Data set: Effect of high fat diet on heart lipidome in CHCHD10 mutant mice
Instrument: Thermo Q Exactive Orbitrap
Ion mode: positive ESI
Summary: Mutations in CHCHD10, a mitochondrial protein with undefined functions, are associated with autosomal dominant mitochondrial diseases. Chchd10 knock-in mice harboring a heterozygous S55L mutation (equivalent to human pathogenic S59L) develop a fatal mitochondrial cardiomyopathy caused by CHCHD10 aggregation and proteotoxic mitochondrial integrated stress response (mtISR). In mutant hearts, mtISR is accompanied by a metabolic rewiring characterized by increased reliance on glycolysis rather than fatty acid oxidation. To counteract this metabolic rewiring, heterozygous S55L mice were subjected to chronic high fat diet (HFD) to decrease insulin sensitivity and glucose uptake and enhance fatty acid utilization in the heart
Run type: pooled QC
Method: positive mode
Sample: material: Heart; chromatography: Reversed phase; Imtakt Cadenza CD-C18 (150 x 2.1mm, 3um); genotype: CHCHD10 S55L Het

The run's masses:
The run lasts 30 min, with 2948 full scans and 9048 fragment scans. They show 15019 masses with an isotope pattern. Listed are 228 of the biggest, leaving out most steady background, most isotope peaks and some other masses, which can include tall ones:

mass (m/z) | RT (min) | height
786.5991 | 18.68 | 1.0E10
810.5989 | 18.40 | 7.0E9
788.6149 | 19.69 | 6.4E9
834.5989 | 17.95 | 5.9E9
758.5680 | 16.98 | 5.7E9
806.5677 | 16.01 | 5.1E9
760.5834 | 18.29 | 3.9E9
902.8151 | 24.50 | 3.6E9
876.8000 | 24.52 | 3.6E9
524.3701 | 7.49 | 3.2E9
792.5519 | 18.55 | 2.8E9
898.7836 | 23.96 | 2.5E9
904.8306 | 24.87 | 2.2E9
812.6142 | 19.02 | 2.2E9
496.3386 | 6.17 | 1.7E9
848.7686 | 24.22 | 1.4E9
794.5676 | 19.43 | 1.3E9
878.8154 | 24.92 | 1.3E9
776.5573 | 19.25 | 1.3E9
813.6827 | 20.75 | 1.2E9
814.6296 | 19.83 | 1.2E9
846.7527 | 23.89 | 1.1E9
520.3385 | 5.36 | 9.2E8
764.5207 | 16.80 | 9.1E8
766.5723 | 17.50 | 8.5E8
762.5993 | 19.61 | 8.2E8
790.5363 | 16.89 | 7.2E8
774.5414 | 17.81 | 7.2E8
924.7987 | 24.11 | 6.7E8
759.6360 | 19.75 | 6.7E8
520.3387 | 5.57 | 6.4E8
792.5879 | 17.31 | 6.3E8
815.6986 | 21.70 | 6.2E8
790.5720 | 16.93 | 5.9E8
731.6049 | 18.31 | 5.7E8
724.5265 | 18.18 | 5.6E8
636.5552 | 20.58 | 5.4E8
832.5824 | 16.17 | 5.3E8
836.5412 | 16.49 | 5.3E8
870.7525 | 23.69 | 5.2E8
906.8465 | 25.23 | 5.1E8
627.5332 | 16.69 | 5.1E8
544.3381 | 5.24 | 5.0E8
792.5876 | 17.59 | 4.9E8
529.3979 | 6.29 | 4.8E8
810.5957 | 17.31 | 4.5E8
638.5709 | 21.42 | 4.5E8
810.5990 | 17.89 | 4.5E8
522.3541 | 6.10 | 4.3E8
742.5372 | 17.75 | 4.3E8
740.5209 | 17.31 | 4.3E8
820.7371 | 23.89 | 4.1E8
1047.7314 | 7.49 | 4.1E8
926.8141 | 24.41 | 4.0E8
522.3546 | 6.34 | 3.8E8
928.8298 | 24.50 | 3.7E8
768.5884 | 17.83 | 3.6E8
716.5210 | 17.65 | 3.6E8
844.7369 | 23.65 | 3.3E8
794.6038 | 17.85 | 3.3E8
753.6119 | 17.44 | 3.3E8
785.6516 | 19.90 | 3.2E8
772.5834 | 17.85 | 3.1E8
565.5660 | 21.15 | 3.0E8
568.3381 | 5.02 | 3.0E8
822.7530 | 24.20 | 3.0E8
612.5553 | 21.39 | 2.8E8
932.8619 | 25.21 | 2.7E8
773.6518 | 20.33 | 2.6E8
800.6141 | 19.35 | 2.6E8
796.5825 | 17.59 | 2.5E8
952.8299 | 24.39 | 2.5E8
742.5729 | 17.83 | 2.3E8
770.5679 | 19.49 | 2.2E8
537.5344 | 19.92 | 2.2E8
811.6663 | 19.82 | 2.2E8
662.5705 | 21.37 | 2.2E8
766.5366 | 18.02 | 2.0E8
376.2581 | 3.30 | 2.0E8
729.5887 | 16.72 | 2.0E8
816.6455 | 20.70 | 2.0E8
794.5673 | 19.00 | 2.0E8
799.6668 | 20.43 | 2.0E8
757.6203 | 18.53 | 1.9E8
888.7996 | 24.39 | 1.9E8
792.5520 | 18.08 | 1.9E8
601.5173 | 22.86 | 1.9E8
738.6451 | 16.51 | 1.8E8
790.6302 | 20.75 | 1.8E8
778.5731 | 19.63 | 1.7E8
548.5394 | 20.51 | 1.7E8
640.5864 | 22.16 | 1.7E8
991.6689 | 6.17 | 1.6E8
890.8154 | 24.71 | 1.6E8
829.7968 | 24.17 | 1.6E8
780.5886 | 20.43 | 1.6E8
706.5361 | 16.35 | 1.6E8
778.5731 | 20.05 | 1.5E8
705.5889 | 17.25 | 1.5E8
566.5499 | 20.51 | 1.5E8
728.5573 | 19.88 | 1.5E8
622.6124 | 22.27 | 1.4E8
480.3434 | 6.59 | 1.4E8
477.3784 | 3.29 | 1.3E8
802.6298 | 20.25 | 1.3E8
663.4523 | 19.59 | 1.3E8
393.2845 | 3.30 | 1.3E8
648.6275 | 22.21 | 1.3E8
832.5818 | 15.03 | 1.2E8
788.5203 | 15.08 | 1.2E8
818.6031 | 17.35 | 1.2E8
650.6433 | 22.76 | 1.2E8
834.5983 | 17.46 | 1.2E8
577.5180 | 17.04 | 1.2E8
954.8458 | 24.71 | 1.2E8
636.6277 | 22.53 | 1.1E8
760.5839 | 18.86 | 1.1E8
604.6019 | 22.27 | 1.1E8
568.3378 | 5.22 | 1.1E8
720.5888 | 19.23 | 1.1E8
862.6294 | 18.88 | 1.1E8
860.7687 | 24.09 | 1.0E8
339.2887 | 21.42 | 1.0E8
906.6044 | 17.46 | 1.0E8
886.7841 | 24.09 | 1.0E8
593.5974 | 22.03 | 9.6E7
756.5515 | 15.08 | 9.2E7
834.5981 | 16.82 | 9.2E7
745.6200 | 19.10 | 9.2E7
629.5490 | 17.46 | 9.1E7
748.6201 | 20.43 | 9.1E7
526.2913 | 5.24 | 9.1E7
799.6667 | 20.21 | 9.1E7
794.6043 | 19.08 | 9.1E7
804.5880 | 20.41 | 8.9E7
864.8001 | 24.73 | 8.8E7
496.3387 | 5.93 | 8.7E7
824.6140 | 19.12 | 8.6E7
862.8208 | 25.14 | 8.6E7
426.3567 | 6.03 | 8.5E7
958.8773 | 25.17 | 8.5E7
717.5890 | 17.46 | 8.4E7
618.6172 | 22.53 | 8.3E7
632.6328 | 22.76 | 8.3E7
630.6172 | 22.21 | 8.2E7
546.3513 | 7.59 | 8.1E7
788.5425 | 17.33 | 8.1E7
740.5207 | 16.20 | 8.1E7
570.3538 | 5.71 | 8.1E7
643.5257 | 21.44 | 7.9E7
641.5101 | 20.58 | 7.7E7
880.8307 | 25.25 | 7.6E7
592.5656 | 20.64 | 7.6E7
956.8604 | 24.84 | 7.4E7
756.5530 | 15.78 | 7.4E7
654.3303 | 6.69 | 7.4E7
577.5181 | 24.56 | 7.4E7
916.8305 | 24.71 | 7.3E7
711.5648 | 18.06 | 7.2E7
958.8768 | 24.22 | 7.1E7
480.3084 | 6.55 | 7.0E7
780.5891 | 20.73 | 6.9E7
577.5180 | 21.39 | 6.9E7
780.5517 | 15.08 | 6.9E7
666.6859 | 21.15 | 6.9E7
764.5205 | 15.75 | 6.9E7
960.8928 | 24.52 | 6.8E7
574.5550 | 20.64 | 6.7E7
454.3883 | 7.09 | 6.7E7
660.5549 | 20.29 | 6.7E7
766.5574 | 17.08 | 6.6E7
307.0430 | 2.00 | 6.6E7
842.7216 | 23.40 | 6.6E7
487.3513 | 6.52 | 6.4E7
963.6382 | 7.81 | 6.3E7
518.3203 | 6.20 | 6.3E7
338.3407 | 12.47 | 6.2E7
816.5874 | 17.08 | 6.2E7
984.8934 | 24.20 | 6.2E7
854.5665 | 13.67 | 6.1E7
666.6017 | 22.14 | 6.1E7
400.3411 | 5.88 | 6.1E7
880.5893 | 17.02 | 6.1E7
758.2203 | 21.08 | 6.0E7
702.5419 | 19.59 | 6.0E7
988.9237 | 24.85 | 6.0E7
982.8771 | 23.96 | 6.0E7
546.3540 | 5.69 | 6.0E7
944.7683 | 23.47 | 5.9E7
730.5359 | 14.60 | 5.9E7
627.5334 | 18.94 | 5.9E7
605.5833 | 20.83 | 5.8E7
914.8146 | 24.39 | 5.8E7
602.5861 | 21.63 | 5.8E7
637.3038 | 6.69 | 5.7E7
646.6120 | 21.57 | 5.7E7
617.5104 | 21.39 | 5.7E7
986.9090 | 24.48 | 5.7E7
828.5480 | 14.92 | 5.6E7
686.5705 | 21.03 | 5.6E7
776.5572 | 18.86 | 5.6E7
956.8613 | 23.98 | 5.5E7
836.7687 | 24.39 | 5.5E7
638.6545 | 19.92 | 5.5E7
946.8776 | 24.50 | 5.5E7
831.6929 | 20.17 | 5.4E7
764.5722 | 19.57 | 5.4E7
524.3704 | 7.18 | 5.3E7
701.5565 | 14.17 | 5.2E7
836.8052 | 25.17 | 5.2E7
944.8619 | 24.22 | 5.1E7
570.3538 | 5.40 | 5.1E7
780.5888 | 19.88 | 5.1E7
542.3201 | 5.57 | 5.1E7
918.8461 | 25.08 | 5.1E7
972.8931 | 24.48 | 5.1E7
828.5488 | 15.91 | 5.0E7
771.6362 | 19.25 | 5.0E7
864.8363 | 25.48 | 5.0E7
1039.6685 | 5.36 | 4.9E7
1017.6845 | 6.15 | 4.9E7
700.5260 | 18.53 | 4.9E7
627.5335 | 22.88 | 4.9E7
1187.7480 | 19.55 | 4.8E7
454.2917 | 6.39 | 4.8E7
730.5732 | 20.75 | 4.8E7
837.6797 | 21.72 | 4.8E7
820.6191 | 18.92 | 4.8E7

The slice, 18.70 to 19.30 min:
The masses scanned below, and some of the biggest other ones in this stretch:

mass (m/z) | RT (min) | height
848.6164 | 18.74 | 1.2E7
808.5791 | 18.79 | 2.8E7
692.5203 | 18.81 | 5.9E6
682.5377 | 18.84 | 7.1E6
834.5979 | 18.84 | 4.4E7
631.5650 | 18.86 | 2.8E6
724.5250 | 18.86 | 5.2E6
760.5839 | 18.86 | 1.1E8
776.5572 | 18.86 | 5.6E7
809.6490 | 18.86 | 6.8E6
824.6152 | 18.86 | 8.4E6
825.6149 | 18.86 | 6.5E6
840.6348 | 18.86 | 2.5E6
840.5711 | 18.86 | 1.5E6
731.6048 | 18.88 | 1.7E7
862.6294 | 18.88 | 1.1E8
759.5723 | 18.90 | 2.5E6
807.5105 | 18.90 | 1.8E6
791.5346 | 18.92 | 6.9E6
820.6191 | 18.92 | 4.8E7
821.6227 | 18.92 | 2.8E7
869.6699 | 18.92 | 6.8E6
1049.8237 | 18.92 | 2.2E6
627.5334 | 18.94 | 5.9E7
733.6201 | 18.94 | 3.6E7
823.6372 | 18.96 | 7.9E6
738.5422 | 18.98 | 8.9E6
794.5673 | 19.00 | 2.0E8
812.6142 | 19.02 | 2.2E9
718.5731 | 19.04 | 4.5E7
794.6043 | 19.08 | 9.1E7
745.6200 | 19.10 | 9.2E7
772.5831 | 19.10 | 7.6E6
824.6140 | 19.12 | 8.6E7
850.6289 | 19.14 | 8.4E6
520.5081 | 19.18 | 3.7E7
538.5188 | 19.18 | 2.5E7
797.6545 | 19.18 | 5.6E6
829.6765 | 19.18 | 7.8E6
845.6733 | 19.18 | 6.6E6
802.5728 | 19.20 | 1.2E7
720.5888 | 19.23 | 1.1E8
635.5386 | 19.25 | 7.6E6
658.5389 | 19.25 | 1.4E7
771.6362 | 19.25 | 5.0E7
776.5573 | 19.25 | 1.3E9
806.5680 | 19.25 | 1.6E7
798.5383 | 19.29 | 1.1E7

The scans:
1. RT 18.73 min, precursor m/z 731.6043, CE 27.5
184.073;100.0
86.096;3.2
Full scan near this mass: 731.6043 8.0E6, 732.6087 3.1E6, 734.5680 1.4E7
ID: The ion is C41H84N2O6P+. Confidence 1.00. Class: Sphingolipids.

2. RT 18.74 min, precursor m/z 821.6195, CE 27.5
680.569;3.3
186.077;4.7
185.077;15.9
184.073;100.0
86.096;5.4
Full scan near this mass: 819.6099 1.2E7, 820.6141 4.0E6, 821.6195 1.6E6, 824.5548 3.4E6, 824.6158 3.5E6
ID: Likely the lipid PC O-40:6 (C48H86NO7P, [M+H]+). The selected precursor is its M+1 isotope peak. Confidence 0.77.

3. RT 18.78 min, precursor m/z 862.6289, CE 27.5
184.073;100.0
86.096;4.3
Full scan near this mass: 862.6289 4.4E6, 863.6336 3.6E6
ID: C50H89NO8P+; most likely C50H88NO8P as [M+H]+. No structure assigned. Confidence 0.93. Class: Glycerophospholipids.
Annotated peaks:
- 86.096: C5H12N+

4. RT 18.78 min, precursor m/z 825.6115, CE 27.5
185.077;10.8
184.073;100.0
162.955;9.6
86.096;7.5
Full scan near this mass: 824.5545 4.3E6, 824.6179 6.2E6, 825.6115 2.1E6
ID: Best ion formula, uncertain: C46H86N2O8P+. This ion alone may not settle the call. Confidence 0.73.
Annotated peaks:
- 86.096: C5H12N+

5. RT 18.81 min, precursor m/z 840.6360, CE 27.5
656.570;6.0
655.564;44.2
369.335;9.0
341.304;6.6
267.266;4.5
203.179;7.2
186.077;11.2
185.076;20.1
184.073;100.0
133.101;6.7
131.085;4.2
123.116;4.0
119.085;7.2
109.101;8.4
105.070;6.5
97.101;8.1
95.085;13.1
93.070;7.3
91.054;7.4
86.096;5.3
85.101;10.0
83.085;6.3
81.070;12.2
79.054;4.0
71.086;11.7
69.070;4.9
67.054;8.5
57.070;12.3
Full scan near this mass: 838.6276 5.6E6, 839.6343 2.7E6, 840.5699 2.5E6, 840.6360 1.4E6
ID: By mass alone: 133.101 C10H13+, 119.085 C9H11+, 109.101 C8H13+, 105.070 C8H9+, 97.101 C7H13+, 95.085 C7H11+, 93.070 C7H9+, 91.054 C7H7+, 86.096 C5H12N+, 85.101 C6H13+, 83.085 C6H11+, 81.070 C6H9+, 71.086 C5H11+, 67.054 C5H7+, 57.070 C4H9+. The spectrum may be mixed.

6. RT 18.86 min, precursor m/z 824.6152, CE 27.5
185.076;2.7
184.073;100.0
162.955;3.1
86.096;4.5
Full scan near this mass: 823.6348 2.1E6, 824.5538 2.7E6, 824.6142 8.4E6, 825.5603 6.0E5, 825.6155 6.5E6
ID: The ion is C47H87NO8P+. Confidence 0.99. Class: Glycerophospholipids.
Annotated peaks:
- 86.096: C5H12N+

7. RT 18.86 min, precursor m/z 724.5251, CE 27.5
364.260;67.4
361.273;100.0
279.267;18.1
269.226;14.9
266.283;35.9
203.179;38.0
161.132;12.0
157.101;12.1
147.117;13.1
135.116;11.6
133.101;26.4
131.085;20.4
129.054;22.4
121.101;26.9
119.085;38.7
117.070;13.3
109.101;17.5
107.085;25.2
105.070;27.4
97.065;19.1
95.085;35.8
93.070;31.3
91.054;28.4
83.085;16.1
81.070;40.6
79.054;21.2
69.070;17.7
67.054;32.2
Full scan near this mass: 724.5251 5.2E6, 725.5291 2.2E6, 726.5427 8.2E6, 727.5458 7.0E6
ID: The ion is C41H75NO7P+. Confidence 1.00. Class: Glycerophospholipids.
Annotated peaks:
- 364.260: C18H39NO4P+
- 361.273: C23H37O3+
- 279.267: C19H35O+
- 269.226: C20H29+
- 266.283: C18H36N+
- 203.179: C15H23+
- 161.132: C12H17+
- 157.101: C12H13+
- 147.117: C11H15+
- 135.116: C10H15+
- 133.101: C10H13+
- 131.085: C10H11+
- 129.054: C6H9O3+
- 121.101: C9H13+
- 119.085: C9H11+
- 117.070: C9H9+
- 109.101: C8H13+
- 107.085: C8H11+
- 105.070: C8H9+
- 97.065: C6H9O+
- 95.085: C7H11+
- 93.070: C7H9+
- 91.054: C7H7+
- 83.085: C6H11+
- 81.070: C6H9+
- 79.054: C6H7+
- 69.070: C5H9+
- 67.054: C5H7+

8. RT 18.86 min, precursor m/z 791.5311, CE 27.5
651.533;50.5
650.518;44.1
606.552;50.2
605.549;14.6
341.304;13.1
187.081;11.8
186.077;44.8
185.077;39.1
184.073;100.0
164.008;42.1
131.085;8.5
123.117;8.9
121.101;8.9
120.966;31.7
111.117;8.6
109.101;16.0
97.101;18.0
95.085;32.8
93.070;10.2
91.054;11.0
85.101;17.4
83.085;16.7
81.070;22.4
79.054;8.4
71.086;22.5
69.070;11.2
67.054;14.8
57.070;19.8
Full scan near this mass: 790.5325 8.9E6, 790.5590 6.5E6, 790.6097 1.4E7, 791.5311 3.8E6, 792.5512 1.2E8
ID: By mass alone: 131.085 C10H11+, 123.117 C9H15+, 121.101 C9H13+, 111.117 C8H15+, 109.101 C8H13+, 97.101 C7H13+, 95.085 C7H11+, 93.070 C7H9+, 91.054 C7H7+, 85.101 C6H13+, 83.085 C6H11+, 81.070 C6H9+, 79.054 C6H7+, 71.086 C5H11+, 69.070 C5H9+, 67.054 C5H7+, 57.070 C4H9+. The spectrum may be mixed.

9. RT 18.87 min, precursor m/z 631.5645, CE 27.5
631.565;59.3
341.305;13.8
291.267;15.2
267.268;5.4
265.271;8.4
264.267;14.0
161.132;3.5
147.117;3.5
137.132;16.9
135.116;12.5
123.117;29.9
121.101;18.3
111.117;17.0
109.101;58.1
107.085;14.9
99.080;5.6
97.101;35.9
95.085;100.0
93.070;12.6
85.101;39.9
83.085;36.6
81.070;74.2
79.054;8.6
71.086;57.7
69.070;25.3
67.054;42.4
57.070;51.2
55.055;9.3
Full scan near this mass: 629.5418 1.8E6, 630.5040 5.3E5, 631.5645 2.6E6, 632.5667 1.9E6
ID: C41H75O4+; most likely C41H76O5 as [M+H-H2O]+. No structure assigned. Confidence 0.89. Class: Glycerolipids.
Annotated peaks:
- 631.565: precursor
- 341.305: C21H41O3+
- 291.267: C20H35O+
- 267.268: C18H35O+
- 137.132: C10H17+
- 135.116: C10H15+
- 123.117: C9H15+
- 121.101: C9H13+
- 111.117: C8H15+
- 109.101: C8H13+
- 107.085: C8H11+
- 99.080: C6H11O+
- 97.101: C7H13+
- 95.085: C7H11+
- 93.070: C7H9+
- 85.101: C6H13+
- 83.085: C6H11+
- 81.070: C6H9+
- 79.054: C6H7+
- 71.086: C5H11+
- 69.070: C5H9+
- 67.054: C5H7+
- 57.070: C4H9+
- 55.055: C4H7+

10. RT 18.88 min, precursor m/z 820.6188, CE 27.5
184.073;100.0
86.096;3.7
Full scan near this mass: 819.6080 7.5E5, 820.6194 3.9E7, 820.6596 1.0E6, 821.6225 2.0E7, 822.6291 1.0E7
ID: ether phosphatidylcholine; PC O-40:6; C48H86NO7P; [M+H]+.

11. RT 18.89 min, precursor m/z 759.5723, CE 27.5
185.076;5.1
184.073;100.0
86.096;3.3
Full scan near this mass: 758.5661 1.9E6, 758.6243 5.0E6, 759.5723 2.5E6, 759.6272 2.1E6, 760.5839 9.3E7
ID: Likely the lipid PC 34:2 (C42H80NO8P, [M+H]+). The selected precursor is its M+1 isotope peak. Confidence 0.88.

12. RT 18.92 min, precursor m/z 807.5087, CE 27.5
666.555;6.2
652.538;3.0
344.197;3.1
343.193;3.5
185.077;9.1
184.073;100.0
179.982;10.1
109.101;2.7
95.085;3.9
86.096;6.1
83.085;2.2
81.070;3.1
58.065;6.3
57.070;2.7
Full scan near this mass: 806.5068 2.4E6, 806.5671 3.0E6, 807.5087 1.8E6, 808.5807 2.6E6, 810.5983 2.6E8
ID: By mass alone: 86.096 C5H12N+, 58.065 C3H8N+.

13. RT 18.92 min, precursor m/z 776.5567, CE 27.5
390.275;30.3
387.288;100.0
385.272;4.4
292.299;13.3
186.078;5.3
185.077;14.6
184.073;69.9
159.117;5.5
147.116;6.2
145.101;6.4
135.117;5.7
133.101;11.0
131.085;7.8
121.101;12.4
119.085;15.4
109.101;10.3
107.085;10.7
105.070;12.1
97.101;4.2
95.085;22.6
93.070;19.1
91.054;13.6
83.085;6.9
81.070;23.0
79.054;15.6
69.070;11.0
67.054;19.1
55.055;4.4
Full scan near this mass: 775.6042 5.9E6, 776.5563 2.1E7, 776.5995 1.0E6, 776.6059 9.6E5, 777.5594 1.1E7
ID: The ion is C45H79NO7P+. Confidence 0.95. Class: Glycerophospholipids.
Annotated peaks:
- 390.275: C20H41NO4P+
- 387.288: C25H39O3+
- 292.299: C20H38N+
- 159.117: C12H15+
- 147.116: C11H15+
- 145.101: C11H13+
- 135.117: C10H15+
- 133.101: C10H13+
- 131.085: C10H11+
- 121.101: C9H13+
- 119.085: C9H11+
- 109.101: C8H13+
- 107.085: C8H11+
- 105.070: C8H9+
- 97.101: C7H13+
- 95.085: C7H11+
- 93.070: C7H9+
- 91.054: C7H7+
- 83.085: C6H11+
- 81.070: C6H9+
- 79.054: C6H7+
- 69.070: C5H9+
- 67.054: C5H7+
- 55.055: C4H7+

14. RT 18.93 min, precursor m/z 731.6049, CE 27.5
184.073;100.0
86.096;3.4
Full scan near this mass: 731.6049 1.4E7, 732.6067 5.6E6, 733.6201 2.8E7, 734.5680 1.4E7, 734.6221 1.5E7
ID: The ion is C41H84N2O6P+. Confidence 1.00. Class: Sphingolipids.

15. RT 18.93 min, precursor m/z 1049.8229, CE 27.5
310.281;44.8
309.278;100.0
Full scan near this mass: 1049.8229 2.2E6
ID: C58H114NO14+; most likely C58H110O14 as [M+NH4]+. No structure assigned. The selected precursor is its M+1 isotope peak. Confidence 0.82.

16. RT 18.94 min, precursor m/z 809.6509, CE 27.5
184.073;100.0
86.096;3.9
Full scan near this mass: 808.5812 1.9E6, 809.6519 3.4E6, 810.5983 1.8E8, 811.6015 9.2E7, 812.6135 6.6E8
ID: C47H90N2O6P+; most likely C47H89N2O6P as [M+H]+. No structure assigned. Confidence 0.83.

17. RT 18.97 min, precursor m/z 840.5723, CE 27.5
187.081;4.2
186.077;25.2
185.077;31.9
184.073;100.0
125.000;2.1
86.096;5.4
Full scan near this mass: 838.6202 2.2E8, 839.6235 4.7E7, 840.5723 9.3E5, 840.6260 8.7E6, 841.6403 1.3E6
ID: Best ion formula, uncertain: C46H83NO10P+. Confidence 0.81. The spectrum may be mixed.
Annotated peaks:
- 86.096: C5H12N+
Candidates for C46H83NO10P [M+H]+, with the chance of each:
- CCCCCC=CCC1OC1CCCCCCCC(=O)OC(COC(=O)CCCCCCCCCCc1oc(CCC)c(C)c1C)COP(=O)(O)OCC[N+](C)(C)C 0.04
- CCCCCC=CCC1OC1CCCCCCCC(=O)OC(COC(=O)CCCCCCCCc1oc(CCCCC)c(C)c1C)COP(=O)(O)OCC[N+](C)(C)C 0.04
- CCCCCC=CCC1OC1CCCCCCCC(=O)OCC(COP(=O)(O)OCC[N+](C)(C)C)OC(=O)CCCCCCCCCCc1oc(CCC)c(C)c1C 0.04
- CCCCCC1OC1CC=CCCCCCCCC(=O)OCC(COP(=O)(O)OCC[N+](C)(C)C)OC(=O)CCCCCCCCCCc1oc(CCC)c(C)c1C 0.03
- none of these 0.85

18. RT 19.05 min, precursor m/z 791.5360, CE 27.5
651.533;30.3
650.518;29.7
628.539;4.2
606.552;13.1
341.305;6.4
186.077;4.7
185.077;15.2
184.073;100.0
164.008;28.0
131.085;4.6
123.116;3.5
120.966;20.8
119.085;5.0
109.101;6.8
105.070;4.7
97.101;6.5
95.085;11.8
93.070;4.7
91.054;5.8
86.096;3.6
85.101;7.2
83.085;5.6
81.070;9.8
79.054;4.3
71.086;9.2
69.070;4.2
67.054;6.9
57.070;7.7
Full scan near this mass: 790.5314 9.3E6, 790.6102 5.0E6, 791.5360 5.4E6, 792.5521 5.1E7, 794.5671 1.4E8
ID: Best ion formula, uncertain: C43H78NNaO8P+. The selected precursor is its M+1 isotope peak. Confidence 0.73.

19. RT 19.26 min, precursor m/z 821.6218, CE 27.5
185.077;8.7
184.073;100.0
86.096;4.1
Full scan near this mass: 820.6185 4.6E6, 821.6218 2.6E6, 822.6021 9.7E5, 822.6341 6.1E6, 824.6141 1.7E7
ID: Likely the lipid PC O-40:6 (C48H86NO7P, [M+H]+). The selected precursor is its M+1 isotope peak. Confidence 0.79.

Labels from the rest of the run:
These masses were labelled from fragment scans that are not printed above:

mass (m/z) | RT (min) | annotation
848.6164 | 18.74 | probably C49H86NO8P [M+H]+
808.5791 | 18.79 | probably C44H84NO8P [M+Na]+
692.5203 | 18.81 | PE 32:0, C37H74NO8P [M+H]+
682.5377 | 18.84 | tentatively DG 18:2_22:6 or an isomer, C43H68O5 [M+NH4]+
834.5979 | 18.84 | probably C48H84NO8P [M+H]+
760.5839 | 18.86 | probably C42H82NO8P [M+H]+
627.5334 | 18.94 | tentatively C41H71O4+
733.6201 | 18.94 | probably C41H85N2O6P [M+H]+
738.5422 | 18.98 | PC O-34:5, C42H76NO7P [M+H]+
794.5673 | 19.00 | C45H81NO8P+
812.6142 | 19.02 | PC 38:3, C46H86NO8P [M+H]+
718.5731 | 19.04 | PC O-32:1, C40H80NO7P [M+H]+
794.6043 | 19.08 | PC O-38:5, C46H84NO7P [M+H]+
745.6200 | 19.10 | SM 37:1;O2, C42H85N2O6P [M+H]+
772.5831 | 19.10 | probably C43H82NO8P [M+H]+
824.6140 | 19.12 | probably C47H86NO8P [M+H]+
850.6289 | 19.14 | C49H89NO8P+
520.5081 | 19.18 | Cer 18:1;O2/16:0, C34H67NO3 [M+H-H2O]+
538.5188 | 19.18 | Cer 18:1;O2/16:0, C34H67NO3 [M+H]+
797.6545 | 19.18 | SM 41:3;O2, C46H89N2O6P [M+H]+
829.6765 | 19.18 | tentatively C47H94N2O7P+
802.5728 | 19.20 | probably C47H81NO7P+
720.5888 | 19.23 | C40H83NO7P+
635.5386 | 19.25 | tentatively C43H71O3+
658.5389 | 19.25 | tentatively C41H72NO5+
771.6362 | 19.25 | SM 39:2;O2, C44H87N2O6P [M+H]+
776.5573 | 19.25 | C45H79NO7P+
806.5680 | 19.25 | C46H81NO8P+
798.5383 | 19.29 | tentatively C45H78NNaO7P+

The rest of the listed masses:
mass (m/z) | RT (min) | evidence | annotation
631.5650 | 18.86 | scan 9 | probably C41H76O5 [M+H-H2O]+
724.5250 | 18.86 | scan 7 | C41H75NO7P+
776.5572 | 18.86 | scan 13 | C45H79NO7P+
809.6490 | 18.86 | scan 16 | probably C47H89N2O6P [M+H]+
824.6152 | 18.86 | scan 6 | C47H87NO8P+
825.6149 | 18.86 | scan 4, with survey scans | probably an isotope peak of 824.6152, and not the ion that its scan alone suggests
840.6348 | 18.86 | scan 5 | unassigned
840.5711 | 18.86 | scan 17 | tentatively C46H83NO10P+ (the spectrum may be mixed)
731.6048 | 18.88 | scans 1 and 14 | C41H84N2O6P+
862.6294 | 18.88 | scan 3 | probably C50H88NO8P [M+H]+
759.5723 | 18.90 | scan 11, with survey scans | probably an isotope peak of 758.5659
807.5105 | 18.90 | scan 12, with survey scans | probably an isotope peak of 806.5081
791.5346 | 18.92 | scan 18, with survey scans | probably an isotope peak of 790.5301
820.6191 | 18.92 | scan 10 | PC O-40:6, C48H86NO7P [M+H]+
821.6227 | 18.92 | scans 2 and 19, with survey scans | probably an isotope peak of 820.6191
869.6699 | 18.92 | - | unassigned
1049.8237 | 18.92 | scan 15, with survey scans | probably an isotope peak of 1048.8228
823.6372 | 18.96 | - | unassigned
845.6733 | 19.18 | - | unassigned